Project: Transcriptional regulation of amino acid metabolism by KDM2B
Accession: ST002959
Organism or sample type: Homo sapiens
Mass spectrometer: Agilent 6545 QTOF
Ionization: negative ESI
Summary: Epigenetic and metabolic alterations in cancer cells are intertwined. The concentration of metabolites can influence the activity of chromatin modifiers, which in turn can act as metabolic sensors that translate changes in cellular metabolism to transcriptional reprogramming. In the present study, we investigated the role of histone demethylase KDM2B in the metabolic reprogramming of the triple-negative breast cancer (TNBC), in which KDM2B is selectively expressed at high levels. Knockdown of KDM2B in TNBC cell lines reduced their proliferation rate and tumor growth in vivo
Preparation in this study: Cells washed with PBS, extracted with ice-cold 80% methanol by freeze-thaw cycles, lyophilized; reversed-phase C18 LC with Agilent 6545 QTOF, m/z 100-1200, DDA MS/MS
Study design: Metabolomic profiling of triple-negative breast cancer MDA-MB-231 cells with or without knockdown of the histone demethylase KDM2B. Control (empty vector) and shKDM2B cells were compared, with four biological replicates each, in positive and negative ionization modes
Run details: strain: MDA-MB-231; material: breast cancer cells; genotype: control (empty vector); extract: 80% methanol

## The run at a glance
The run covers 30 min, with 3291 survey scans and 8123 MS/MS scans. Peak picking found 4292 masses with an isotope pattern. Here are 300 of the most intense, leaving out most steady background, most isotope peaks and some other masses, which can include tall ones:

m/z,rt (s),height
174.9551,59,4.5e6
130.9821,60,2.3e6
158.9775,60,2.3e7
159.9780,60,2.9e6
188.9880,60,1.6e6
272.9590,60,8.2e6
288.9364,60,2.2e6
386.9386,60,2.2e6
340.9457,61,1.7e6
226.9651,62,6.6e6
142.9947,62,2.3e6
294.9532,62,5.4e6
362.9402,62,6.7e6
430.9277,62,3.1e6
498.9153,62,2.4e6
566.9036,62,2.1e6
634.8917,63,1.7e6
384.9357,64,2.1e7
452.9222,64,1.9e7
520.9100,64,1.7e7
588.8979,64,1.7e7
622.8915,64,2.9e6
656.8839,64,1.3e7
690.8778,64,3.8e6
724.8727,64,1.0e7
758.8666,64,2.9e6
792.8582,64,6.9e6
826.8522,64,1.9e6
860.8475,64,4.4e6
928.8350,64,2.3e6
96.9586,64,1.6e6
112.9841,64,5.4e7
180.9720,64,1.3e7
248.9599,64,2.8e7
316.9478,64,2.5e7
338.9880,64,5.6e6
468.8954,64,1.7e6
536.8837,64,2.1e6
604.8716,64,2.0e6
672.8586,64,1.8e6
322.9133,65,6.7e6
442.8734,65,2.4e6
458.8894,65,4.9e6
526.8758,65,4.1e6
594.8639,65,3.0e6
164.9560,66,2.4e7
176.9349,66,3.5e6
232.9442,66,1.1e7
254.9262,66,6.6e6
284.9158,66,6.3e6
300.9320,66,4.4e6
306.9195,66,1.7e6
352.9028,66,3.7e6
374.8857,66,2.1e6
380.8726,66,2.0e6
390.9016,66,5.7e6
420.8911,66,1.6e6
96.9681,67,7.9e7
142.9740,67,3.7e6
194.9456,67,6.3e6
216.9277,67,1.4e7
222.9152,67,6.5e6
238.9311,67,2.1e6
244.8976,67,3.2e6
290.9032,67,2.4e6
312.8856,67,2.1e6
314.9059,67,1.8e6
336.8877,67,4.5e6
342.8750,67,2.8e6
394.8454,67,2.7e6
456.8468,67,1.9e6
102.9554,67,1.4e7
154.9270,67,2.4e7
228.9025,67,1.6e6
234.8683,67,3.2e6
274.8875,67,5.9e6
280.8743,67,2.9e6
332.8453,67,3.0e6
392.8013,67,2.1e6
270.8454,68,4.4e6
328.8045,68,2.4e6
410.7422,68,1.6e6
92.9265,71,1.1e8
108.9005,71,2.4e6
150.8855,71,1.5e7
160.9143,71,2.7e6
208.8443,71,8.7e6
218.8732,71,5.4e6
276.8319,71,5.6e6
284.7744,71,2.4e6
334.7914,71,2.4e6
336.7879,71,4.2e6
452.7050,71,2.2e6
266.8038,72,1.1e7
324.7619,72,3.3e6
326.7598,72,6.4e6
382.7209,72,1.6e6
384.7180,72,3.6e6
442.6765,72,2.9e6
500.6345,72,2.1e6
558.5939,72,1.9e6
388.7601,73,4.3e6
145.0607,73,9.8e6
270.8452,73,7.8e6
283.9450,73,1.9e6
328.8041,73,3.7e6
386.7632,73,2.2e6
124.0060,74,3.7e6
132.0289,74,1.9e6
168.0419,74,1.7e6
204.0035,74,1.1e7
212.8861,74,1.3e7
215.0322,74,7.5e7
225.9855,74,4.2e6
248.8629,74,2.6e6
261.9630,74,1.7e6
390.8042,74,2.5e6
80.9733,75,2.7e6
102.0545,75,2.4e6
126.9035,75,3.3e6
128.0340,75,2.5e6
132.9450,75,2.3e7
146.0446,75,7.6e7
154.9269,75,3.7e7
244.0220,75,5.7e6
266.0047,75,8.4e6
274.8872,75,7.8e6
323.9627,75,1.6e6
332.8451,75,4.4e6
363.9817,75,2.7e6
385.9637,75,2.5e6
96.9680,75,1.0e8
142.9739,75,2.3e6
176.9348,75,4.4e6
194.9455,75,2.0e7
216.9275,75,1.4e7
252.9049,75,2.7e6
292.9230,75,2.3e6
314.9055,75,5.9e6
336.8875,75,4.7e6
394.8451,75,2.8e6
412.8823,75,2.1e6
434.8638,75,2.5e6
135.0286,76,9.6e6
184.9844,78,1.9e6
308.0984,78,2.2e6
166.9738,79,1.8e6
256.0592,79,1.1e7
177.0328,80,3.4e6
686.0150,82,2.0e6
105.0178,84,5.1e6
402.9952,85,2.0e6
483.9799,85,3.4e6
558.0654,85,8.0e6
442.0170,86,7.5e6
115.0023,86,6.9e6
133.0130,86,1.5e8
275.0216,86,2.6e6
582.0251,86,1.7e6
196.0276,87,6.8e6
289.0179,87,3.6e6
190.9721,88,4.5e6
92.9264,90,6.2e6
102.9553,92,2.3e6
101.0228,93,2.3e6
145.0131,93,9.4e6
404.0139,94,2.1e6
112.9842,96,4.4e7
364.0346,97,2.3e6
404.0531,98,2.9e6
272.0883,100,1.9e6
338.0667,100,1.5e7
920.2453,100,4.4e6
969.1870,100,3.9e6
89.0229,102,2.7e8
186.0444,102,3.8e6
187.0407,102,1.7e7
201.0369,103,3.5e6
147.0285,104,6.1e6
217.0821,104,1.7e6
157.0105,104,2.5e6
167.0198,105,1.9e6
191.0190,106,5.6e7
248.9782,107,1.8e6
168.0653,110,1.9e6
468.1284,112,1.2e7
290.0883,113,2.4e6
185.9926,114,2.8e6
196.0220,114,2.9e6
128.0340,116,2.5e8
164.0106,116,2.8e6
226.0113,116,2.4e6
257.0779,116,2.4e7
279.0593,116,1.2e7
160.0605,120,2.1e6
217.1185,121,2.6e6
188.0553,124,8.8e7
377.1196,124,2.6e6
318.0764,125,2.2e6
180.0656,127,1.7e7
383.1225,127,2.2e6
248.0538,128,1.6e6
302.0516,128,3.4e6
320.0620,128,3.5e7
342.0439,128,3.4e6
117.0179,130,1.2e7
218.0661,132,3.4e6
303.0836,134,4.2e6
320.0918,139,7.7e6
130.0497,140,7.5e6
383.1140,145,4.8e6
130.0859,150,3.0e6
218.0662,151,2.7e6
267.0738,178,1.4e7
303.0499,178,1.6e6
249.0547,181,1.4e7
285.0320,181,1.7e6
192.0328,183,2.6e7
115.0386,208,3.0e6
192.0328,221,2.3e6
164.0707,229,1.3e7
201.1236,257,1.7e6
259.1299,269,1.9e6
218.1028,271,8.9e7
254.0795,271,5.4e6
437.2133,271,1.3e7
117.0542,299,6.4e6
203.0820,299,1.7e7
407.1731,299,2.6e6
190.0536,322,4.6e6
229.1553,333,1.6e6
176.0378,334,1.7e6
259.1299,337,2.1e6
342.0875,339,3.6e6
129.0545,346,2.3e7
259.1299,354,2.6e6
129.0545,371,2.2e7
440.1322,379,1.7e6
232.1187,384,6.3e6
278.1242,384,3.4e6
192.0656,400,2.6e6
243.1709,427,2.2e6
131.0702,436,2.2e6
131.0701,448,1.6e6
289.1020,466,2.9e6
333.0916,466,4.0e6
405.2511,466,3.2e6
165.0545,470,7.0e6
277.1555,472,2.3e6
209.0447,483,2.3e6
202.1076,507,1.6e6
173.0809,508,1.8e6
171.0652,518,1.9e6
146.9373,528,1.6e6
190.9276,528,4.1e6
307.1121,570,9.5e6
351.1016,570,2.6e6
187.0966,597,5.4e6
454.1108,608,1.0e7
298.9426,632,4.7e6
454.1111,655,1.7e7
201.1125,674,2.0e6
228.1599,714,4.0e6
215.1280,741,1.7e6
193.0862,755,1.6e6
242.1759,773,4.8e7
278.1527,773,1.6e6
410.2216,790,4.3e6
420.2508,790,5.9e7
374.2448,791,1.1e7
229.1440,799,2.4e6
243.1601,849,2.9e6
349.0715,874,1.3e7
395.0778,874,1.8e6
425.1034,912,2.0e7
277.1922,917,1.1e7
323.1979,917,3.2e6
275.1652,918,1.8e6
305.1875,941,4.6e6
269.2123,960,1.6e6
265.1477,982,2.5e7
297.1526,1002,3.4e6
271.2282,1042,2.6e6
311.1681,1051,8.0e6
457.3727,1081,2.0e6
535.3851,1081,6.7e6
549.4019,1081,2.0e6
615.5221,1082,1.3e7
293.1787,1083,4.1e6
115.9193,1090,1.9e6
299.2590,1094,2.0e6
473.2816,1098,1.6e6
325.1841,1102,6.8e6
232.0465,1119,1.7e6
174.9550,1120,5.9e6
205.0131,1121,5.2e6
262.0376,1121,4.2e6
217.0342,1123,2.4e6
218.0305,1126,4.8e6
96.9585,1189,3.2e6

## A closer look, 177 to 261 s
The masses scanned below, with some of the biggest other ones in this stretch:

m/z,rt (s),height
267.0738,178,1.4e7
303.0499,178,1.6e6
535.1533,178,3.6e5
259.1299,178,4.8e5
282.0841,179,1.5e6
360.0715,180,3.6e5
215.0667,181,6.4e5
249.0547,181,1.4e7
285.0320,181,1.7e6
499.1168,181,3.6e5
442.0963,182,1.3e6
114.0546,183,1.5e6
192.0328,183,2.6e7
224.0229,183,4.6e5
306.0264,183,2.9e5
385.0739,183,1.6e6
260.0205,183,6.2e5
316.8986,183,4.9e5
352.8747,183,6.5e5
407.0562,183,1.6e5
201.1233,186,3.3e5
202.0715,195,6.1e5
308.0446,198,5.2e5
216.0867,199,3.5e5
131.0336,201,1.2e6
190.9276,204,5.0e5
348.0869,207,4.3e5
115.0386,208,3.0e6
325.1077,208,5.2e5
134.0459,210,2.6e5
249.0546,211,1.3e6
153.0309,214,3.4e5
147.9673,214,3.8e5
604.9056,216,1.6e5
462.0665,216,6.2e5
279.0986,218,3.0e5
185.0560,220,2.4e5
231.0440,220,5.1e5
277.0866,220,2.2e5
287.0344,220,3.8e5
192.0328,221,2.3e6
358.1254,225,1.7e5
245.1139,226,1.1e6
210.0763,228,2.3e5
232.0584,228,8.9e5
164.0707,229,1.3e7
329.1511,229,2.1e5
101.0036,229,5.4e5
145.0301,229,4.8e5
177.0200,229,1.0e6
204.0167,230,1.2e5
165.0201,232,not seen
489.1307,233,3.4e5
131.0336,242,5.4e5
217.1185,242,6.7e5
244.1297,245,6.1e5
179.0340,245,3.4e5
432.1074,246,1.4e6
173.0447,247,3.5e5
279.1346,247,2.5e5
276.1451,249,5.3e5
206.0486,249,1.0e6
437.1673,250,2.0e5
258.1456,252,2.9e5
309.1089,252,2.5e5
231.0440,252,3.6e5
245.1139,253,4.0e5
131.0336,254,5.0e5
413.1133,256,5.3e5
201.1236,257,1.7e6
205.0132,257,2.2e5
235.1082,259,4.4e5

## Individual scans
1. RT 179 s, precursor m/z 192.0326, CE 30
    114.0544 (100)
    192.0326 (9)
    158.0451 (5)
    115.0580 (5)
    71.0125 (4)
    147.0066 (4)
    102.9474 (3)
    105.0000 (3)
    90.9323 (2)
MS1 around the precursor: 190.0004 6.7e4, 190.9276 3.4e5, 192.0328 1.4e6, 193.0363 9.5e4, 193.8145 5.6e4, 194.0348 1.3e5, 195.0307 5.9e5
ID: C6H10NO4S-; most likely C6H11NO4S as [M-H]-. No structure assigned. Likely class: Carboxylic acids and derivatives.
Assigned peaks: 71.0125 = C3H3O2- loss of C3H7NO2S; 114.0544 = C5H8NO2- loss of CH2O2S; 158.0451 = C6H8NO4- loss of H2S; 192.0326 = C6H10NO4S- precursor
Candidates for C6H11NO4S [M-H]-, with the chance of each: 2-(1-carboxyethylamino)-3-sulfanylpropanoic acid, CC(NC(CS)C(=O)O)C(=O)O, p=0.09; 2-(2-sulfanylethylamino)butanedioic acid, O=C(O)CC(NCCS)C(=O)O, p=0.05; not listed, p=0.86

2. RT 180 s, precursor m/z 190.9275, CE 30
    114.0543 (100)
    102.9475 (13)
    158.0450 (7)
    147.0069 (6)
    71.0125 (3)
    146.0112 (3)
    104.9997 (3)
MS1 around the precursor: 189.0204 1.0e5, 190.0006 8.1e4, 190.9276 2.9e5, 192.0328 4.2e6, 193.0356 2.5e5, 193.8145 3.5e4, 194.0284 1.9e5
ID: Likely inorganic or metal-containing ion. A better scan would help confirm this.

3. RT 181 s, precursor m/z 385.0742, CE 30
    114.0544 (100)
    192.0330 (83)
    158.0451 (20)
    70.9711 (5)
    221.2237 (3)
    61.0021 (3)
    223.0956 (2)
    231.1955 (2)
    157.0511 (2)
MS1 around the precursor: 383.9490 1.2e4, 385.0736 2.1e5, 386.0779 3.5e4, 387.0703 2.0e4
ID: Elutes with scan 1, and the two masses fit one molecule, C6H11NO4S, as [M-H]- there and [2M-H]- here. Going by this scan only: The ion at 192.0330 would be the monomer if this is a proton-bound dimer. Candidate ion formulas, none certain: C15H18ClN4O4S- 0.09.

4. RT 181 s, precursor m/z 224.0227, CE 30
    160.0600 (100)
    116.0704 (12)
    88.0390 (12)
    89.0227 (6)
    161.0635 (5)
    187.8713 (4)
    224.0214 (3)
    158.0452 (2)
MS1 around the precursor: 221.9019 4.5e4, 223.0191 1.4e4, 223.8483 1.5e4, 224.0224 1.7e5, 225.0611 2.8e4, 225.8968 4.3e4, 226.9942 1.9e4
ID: Candidate ion formulas, none certain: C6H10NO6S- 0.75. Under C6H10NO6S-: fragments: 160.0600 C6H10NO4-, 116.0704 C5H10NO2-, 89.0227 C3H5O3-, 88.0390 C3H6NO2-.

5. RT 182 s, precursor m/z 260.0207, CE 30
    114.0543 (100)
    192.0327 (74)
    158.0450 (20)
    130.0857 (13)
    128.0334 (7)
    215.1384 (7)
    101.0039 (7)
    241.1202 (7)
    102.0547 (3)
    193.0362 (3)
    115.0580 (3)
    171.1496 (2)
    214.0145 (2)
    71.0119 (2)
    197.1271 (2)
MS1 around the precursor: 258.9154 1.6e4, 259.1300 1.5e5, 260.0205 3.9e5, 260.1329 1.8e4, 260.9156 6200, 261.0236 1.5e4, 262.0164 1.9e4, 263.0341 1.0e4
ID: Elutes with scan 1, and the two masses fit one molecule, C6H11NO4S, as [M-H]- there and [M-H+HCOONa]- here. The ion is then C7H11NNaO6S-.
Assigned peaks: 101.0039 = C2H6NaOS- loss of C5H5NO5; 114.0543 = C5H8NO2- loss of C2H3NaO4S; 128.0334 = C5H6NO3- loss of C2H5NaO3S; 158.0450 = C6H8NO4- loss of CH3NaO2S; 192.0327 = C6H10NO4S- loss of CHNaO2

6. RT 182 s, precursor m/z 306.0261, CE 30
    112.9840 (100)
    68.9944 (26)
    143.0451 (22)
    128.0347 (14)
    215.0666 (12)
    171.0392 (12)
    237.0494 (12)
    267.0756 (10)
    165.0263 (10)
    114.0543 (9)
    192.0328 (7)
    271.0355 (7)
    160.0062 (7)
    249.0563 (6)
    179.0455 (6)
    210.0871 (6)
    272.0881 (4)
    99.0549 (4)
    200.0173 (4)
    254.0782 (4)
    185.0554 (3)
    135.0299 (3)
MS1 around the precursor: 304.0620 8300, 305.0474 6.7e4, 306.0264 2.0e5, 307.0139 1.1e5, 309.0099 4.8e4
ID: Comes out with scan 1, and together they fit one molecule, C6H11NO4S, as [M-H]- there and [M+CF3COO]- here. The ion is then C8H11F3NO6S-.
Assigned peaks: 68.9944 = CF3-; 112.9840 = C2F3O2- loss of C6H11NO4S; 114.0543 = C5H8NO2- loss of C3H3F3O4S; 192.0328 = C6H10NO4S- loss of C2HF3O2

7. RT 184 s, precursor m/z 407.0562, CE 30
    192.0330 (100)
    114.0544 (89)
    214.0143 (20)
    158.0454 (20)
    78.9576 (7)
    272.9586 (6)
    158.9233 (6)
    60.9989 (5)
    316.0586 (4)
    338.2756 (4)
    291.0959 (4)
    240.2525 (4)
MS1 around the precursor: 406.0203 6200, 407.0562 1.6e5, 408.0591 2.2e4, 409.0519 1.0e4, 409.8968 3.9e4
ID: Elutes with scan 1, and the two masses fit one molecule, C6H11NO4S, as [M-H]- there and [2M+Na-2H]- here. The ion is then C12H20N2NaO8S2-.
Assigned peaks: 114.0544 = C5H8NO2-; 158.0454 = C6H8NO4-; 192.0330 = C6H10NO4S-; 214.0143 = C6H9NNaO4S- loss of C6H11NO4S

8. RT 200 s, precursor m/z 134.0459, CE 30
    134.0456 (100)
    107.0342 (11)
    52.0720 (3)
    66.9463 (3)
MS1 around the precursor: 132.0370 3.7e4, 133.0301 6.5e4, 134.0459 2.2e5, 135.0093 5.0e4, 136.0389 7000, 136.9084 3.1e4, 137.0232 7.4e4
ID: Ion formula C4H8NO4-; adduct and structure open.
Assigned peaks: 107.0342 = C3H7O4- loss of HCN; 134.0456 = C4H8NO4- precursor
Candidates for C4H9NO4 [M-H]-, with the chance of each: 4-Hydroxy-threonine, NC(C(=O)O)C(O)CO, p=0.06; 1,3-dihydroxypropan-2-yl carbamate, NC(=O)OC(CO)CO, p=0.03; pyrrolidine-2,3,4,5-tetrol, OC1NC(O)C(O)C1O, p=0.03; not listed, p=0.88

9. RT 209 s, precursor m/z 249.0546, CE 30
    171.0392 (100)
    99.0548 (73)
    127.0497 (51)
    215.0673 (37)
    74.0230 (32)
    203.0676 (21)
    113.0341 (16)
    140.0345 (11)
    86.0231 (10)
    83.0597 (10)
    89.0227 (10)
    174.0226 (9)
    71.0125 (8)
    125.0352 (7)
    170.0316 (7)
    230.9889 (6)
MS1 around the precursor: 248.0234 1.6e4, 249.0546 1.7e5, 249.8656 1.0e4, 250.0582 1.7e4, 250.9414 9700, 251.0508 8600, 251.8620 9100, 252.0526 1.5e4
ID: C8H13N2O5S-; most likely C8H14N2O5S as [M-H]-. No structure assigned. Likely class: Carboxylic acids and derivatives.
Assigned peaks: 71.0125 = C3H3O2- loss of C5H10N2O3S; 86.0231 = C3H4NO2- loss of C5H9NO3S; 89.0227 = C3H5O3- loss of C5H8N2O2S; 99.0548 = C4H7N2O- loss of C4H6O4S; 113.0341 = C4H5N2O2- loss of C4H8O3S; 125.0352 = C5H5N2O2- loss of C3H8O3S; 127.0497 = C5H7N2O2- loss of C3H6O3S; 140.0345 = C6H6NO3- loss of C2H7NO2S; 171.0392 = C6H7N2O4- loss of C2H6OS; 174.0226 = C6H8NO3S- loss of C2H5NO2
Candidates for C8H14N2O5S [M-H]-, with the chance of each: CC(O)C(=O)NC(CS)C(=O)NCC(=O)O (in silico), p=0.17; not listed, p=0.83

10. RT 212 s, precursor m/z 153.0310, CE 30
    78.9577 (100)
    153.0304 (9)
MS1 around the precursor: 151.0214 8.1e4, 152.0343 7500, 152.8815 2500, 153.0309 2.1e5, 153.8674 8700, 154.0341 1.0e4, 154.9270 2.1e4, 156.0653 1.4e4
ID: Likely inorganic or metal-containing ion.

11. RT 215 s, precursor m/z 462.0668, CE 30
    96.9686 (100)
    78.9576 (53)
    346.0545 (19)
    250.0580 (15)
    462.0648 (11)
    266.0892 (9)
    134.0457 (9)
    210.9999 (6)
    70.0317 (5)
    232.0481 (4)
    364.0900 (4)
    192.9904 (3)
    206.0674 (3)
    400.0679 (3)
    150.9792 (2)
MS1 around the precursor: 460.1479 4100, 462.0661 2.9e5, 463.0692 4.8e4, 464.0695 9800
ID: C14H18N5O11P, seen as [M-H]-; assigned to N(6)-(1,2-dicarboxyethyl)-AMP, O=C(O)CC(Nc1ncnc2c1ncn2C1OC(COP(=O)(O)O)C(O)C1O)C(=O)O.
Assigned peaks: 78.9576 = O3P- metaphosphate; 96.9686 = H2O4P- dihydrogen phosphate; 210.9999 = C5H8O7P- from *C1OC(COP(=O)(O)O)C(O)C1O; 232.0481 = C7H11N3O4P-; 250.0580 = C7H13N3O5P-; 462.0648 = C14H17N5O11P- precursor
Candidates for C14H18N5O11P [M-H]-, with the chance of each: N(6)-(1,2-dicarboxyethyl)-AMP, O=C(O)CC(Nc1ncnc2c1ncn2C1OC(COP(=O)(O)O)C(O)C1O)C(=O)O, p=0.93; not listed, p=0.07

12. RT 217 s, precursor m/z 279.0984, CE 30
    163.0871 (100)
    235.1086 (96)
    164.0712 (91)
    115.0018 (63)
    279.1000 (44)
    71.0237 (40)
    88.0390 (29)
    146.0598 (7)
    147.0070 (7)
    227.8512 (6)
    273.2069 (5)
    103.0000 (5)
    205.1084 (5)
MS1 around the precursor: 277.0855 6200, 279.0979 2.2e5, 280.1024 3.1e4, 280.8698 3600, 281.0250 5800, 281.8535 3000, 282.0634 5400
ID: Ion formula C13H15N2O5-; adduct and structure open. Likely class: Carboxylic acids and derivatives.
Assigned peaks: 71.0237 = C2H3N2O-; 88.0390 = C3H6NO2- loss of C10H9NO3; 115.0018 = C4H3O4- loss of C9H12N2O; 146.0598 = C9H8NO- loss of C4H7NO4; 163.0871 = C9H11N2O- loss of C4H4O4; 164.0712 = C9H10NO2- loss of C4H5NO3

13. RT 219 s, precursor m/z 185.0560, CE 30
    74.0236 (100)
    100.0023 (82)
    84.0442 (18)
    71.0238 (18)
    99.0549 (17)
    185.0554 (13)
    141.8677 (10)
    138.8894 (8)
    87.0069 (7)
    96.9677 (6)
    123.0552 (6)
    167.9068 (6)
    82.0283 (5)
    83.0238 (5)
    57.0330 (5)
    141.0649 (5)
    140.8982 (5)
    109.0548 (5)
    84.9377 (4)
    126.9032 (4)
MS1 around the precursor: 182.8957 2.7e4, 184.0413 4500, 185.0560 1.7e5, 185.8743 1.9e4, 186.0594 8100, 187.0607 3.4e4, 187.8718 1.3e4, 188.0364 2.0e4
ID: Ion formula C7H9N2O4-; adduct and structure open. Possibly formed in the source.
Assigned peaks: 71.0238 = C2H3N2O- loss of C5H6O3; 74.0236 = C2H4NO2- loss of C5H5NO2; 82.0283 = C4H4NO- loss of C3H5NO3; 83.0238 = C3H3N2O- loss of C4H6O3; 84.0442 = C4H6NO- loss of C3H3NO3; 99.0549 = C4H7N2O- loss of C3H2O3; 100.0023 = C3H2NO3- loss of C4H7NO; 123.0552 = C6H7N2O- loss of CH2O3; 141.0649 = C6H9N2O2- loss of CO2; 185.0554 = C7H9N2O4- precursor

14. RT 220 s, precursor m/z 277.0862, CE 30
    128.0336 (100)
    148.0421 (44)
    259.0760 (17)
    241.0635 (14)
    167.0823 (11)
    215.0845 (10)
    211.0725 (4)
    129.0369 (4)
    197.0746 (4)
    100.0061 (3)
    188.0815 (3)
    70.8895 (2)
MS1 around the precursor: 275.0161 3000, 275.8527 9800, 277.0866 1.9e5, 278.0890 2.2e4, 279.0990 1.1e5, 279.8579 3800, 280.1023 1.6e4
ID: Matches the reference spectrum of gamma-Glutamylmethionine. Formula C10H18N2O5S, ion [M-H]-, structure S(C)CCC(NC(=O)CCC(N)C(=O)O)C(=O)O. Compound class: Carboxylic acids and derivatives.
Assigned peaks: 128.0336 = C5H6NO3- from *C(=O)CCC(N)C(=O)O; 148.0421 = C5H10NO2S- from *NC(CCSC)C(=O)O; 197.0746 = C9H13N2OS- loss of CH4O4; 215.0845 = C9H15N2O2S- loss of CH2O3; 241.0635 = C10H13N2O3S- loss of 2 H2O

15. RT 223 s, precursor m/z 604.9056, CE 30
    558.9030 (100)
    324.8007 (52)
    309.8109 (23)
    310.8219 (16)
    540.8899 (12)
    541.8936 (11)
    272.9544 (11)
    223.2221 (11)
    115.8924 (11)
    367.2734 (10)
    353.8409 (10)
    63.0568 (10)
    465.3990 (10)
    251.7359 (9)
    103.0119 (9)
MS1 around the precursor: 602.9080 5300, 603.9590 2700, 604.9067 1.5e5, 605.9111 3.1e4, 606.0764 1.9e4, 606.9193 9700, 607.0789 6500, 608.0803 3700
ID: Likely inorganic or metal-containing ion.

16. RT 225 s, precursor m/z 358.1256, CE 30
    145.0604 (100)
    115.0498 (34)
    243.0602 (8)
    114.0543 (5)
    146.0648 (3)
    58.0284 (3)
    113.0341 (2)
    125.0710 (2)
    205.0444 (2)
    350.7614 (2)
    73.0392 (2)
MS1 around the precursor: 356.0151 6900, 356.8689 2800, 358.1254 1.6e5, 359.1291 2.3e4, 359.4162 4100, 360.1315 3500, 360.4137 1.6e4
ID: C14H20N3O8-; most likely C14H21N3O8 as [M-H]-. No structure assigned.
Assigned peaks: 114.0543 = C5H8NO2-; 115.0498 = C4H7N2O2-; 145.0604 = C5H9N2O3-; 243.0602 = C9H11N2O6- loss of C5H9NO2
Candidates for C14H21N3O8 [M-H]-, with the chance of each: CC(=O)NC(CO)C(=O)NC(CC(=O)O)C(=O)N1CCCC1C(=O)O (in silico), p=0.23; not listed, p=0.77

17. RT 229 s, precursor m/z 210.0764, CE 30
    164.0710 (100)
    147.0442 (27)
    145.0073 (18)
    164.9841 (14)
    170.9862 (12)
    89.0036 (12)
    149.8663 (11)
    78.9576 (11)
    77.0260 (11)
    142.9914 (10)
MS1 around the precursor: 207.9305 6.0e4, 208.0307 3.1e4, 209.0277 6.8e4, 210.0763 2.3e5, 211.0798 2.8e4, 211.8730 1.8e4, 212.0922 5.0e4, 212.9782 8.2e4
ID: Ion formula probably C10H12NO4-.
Assigned peaks: 77.0260 = C5H3N-•; 147.0442 = C9H7O2- loss of CH5NO2; 164.0710 = C9H10NO2- loss of CH2O2

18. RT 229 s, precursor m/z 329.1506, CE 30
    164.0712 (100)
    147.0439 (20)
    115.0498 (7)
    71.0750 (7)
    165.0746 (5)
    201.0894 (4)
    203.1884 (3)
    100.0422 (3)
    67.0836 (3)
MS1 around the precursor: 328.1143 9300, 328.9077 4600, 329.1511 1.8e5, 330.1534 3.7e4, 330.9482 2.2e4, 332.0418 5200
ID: Ion formula probably C18H21N2O4-. This ion alone may not settle the call.
Assigned peaks: 115.0498 = C4H7N2O2-; 147.0439 = C9H7O2- loss of C9H14N2O2; 164.0712 = C9H10NO2- loss of C9H11NO2

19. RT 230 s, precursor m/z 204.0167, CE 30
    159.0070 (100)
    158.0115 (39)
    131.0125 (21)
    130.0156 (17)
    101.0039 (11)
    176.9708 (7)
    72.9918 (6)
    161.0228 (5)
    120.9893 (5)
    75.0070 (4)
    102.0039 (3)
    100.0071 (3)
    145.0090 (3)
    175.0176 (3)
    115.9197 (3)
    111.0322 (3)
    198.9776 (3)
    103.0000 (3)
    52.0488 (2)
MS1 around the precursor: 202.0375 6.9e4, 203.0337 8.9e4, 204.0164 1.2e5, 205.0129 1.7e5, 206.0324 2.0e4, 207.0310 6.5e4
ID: Mass differences fit C2H2O3 to 130.0156.

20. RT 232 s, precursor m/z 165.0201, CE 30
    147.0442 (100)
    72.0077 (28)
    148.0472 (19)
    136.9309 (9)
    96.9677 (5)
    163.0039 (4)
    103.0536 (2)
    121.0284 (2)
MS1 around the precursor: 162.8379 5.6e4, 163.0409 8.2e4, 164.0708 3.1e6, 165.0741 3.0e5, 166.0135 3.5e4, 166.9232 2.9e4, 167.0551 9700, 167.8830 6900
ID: C8H5O4-; most likely C8H6O4 as [M-H]-. No structure assigned. Some main peaks are unassigned, so the spectrum may be mixed.

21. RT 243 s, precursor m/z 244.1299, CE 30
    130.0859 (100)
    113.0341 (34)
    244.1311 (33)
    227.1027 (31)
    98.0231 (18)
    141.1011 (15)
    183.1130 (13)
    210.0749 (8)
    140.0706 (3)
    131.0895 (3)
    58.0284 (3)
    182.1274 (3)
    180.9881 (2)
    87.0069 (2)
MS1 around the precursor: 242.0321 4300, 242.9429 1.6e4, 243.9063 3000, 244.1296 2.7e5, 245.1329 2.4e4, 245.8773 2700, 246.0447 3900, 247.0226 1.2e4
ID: Ion formula C10H18N3O4-; adduct and structure open. Likely class: Carboxylic acids and derivatives.
Assigned peaks: 98.0231 = C4H4NO2- loss of C6H14N2O2; 113.0341 = C4H5N2O2- loss of C6H13NO2; 130.0859 = C6H12NO2- loss of C4H6N2O2; 183.1130 = C9H15N2O2- loss of CH3NO2; 227.1027 = C10H15N2O4- loss of NH3; 244.1311 = C10H18N3O4- precursor

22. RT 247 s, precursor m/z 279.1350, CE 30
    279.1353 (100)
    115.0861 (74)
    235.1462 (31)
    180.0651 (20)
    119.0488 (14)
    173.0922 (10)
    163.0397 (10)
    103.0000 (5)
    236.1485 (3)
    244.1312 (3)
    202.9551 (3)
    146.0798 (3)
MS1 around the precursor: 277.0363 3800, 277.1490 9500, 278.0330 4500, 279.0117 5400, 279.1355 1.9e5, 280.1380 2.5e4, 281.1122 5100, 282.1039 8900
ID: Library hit: Val-Tyr; C14H20N2O4; [M-H]-; CC(C)C(N)C(=O)NC(Cc1ccc(O)cc1)C(=O)O. (Organic acids and derivatives > Carboxylic acids and derivatives).
Assigned peaks: 115.0861 = C5H11N2O- from *NC(=O)C(N)C(C)C; 119.0488 = C8H7O- loss of C6H12N2O3; 163.0397 = C9H7O3- from *C(Cc1ccc(O)cc1)C(=O)O; 173.0922 = C7H13N2O3- from *C(NC(=O)C(N)C(C)C)C(=O)O; 180.0651 = C9H10NO3- from *NC(Cc1ccc(O)cc1)C(=O)O; 279.1353 = C14H19N2O4- precursor

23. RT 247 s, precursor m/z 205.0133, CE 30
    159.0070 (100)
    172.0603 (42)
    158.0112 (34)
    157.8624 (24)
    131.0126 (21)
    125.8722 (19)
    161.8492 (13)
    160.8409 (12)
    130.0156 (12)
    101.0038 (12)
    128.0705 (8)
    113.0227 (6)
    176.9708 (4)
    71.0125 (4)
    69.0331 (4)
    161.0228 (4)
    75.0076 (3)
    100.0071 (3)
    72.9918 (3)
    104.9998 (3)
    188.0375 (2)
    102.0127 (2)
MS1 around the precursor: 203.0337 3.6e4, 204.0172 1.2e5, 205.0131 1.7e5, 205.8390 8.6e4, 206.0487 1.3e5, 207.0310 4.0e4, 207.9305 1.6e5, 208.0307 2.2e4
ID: Mass differences fit CH2O2 to 159.0070, C2H2O3 to 131.0126.

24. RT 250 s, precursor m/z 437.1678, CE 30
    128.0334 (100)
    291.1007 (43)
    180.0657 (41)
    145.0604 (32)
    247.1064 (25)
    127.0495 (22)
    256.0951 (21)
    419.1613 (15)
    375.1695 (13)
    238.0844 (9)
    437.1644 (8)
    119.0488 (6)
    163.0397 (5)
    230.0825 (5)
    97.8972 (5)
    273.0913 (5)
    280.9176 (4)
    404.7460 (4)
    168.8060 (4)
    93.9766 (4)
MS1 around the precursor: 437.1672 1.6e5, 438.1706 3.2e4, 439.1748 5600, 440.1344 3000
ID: Ion formula C19H25N4O8-; adduct and structure open.
Assigned peaks: 119.0488 = C8H7O-; 127.0495 = C5H7N2O2-; 128.0334 = C5H6NO3-; 145.0604 = C5H9N2O3-; 163.0397 = C9H7O3-; 180.0657 = C9H10NO3-; 247.1064 = C13H15N2O3- loss of C6H10N2O5; 256.0951 = C15H14NO3- loss of C4H11N3O5; 437.1644 = C19H25N4O8- precursor

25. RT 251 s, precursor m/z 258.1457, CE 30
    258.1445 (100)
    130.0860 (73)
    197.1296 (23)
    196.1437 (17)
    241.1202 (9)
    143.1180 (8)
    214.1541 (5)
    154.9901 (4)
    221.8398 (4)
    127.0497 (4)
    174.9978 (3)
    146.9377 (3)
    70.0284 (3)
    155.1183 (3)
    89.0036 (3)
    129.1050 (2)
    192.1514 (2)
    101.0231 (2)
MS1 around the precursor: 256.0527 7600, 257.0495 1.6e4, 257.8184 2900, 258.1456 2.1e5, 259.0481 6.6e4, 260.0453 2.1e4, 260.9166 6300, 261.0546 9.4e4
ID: C11H20N3O4-; most likely C11H21N3O4 as [M-H]-. No structure assigned. Likely class: Carboxylic acids and derivatives.
Assigned peaks: 70.0284 = C3H4NO- loss of C8H16N2O3; 127.0497 = C5H7N2O2- loss of C6H13NO2; 130.0860 = C6H12NO2- loss of C5H8N2O2; 143.1180 = C7H15N2O- loss of C4H5NO3; 155.1183 = C8H15N2O- loss of C3H5NO3; 196.1437 = C10H18N3O- loss of CH2O3; 214.1541 = C10H20N3O2- loss of CO2; 258.1445 = C11H20N3O4- precursor

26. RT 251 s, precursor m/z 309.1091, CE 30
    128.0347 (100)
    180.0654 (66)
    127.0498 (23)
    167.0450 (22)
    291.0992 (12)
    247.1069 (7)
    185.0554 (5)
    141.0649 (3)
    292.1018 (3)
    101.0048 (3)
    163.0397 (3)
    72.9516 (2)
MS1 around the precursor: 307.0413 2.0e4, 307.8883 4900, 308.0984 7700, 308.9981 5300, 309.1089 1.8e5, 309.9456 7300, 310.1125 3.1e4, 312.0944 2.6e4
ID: Putatively Glutamyltyrosine (C14H18N2O6, [M-H]-): NC(CCC(O)=NC(Cc1ccc(O)cc1)C(=O)O)C(=O)O. Belongs to Carboxylic acids and derivatives.
Assigned peaks: 127.0498 = C5H7N2O2- loss of C9H10O4; 128.0347 = C5H6NO3- loss of C9H11NO3; 141.0649 = C6H9N2O2- loss of C8H8O4; 163.0397 = C9H7O3- from *C(Cc1ccc(O)cc1)C(=O)O; 167.0450 = C7H7N2O3- loss of C7H10O3; 180.0654 = C9H10NO3- loss of C5H7NO3; 185.0554 = C7H9N2O4- loss of C7H8O2; 247.1069 = C13H15N2O3- loss of CH2O3

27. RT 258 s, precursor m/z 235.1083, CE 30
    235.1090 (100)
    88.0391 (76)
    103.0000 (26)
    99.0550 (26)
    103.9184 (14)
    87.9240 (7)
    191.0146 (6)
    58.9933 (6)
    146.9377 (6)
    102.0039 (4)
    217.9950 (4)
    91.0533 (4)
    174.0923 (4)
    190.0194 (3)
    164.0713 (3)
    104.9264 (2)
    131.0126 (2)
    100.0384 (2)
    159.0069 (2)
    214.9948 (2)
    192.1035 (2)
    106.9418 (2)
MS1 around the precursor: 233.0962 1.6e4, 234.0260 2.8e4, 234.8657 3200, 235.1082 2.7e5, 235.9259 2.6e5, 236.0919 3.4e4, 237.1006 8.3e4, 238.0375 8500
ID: Unassigned.

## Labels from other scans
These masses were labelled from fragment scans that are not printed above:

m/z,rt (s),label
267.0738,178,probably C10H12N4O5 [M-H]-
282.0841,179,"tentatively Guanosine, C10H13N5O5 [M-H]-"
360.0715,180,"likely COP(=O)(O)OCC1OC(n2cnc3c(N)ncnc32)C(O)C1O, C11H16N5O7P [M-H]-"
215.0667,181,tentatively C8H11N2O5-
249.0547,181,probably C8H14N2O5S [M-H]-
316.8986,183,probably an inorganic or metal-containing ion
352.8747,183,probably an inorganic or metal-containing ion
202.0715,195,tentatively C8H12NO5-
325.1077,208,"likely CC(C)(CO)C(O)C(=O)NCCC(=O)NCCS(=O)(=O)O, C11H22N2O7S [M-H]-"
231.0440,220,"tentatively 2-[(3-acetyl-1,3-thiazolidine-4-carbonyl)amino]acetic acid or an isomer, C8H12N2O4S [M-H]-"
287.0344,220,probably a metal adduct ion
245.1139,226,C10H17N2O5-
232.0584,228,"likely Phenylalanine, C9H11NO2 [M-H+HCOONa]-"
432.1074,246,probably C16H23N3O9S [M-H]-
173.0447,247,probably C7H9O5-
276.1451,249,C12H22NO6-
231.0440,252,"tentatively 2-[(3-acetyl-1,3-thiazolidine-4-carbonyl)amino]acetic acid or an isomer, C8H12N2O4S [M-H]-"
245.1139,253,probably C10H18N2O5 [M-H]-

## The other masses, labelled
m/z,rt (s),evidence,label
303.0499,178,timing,probably [M+Cl]- of the molecule that gives 267.0738 (C10H12N4O5)
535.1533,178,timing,probably [2M-H]- of the molecule that gives 267.0738 (C10H12N4O5)
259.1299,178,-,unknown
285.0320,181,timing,probably [M+Cl]- of the molecule that gives 249.0547 (C8H14N2O5S)
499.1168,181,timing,probably [2M-H]- of the molecule that gives 249.0547 (C8H14N2O5S)
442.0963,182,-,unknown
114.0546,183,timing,probably an in-source fragment of the molecule that gives 192.0328 (C6H11NO4S)
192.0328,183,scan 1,probably C6H11NO4S [M-H]-
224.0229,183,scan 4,unknown
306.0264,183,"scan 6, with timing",probably [M+CF3COO]- of the molecule that gives 192.0328 (C6H11NO4S)
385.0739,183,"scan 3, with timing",probably [2M-H]- of the molecule that gives 192.0328 (C6H11NO4S)
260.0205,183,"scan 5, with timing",probably [M-H+HCOONa]- of the molecule that gives 192.0328 (C6H11NO4S)
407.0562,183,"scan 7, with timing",probably [2M+Na-2H]- of the molecule that gives 192.0328 (C6H11NO4S)
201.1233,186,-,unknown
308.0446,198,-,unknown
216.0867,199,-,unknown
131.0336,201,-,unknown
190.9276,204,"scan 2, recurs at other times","probably an inorganic or metal-containing ion (perhaps background, or a peak's tail)"
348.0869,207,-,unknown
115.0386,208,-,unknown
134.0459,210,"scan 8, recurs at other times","C4H8NO4- (perhaps background, or a peak's tail)"
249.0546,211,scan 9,probably C8H14N2O5S [M-H]-
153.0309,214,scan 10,probably an inorganic or metal-containing ion
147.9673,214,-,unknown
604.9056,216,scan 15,probably an inorganic or metal-containing ion
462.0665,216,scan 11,"N(6)-(1,2-dicarboxyethyl)-AMP, C14H18N5O11P [M-H]-"
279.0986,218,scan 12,C13H15N2O5-
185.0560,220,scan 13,probably C7H9N2O4-
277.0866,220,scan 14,"putatively gamma-Glutamylmethionine, C10H18N2O5S [M-H]-"
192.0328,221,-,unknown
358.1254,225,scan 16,probably C14H21N3O8 [M-H]-
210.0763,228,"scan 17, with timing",probably [M+HCOO]- of the molecule that gives 232.0584 (likely Phenylalanine)
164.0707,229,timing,probably [M-H]- of the molecule that gives 232.0584 (likely Phenylalanine)
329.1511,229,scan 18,tentatively C18H21N2O4-
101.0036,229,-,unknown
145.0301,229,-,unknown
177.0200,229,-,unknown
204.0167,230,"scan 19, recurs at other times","unknown (perhaps background, or a peak's tail)"
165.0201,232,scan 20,"probably C8H6O4 [M-H]- (the spectrum may be mixed) (not in the survey scan, so doubtful)"
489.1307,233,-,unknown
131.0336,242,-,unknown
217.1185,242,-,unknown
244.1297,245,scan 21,C10H18N3O4-
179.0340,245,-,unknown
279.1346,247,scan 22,"putatively Val-Tyr, C14H20N2O4 [M-H]-"
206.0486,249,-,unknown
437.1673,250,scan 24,C19H25N4O8-
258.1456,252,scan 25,probably C11H21N3O4 [M-H]-
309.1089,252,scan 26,"putatively Glutamyltyrosine, C14H18N2O6 [M-H]-"
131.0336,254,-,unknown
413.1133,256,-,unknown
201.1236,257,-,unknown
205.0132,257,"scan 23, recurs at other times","unknown (perhaps background, or a peak's tail)"
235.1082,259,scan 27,unknown

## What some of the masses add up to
- At 178 s, 3 masses probably come from one molecule, C10H12N4O5: 267.0738 [M-H]-, 303.0499 [M+Cl]- and 535.1533 [2M-H]-.
- At 181 s, 3 masses probably come from one molecule, C8H14N2O5S: 249.0547 [M-H]-, 285.0320 [M+Cl]- and 499.1168 [2M-H]-.
- At 183 s, 6 masses probably come from one molecule, C6H11NO4S: 192.0328 [M-H]-, 260.0205 [M-H+HCOONa]-, 306.0264 [M+CF3COO]-, 385.0739 [2M-H]-, 407.0562 [2M+Na-2H]- and 114.0546 fragment.
- At 228 s, 3 masses probably come from one molecule, likely Phenylalanine (C9H11NO2): 232.0584 [M-H+HCOONa]-, 164.0707 [M-H]- and 210.0763 [M+HCOO]-.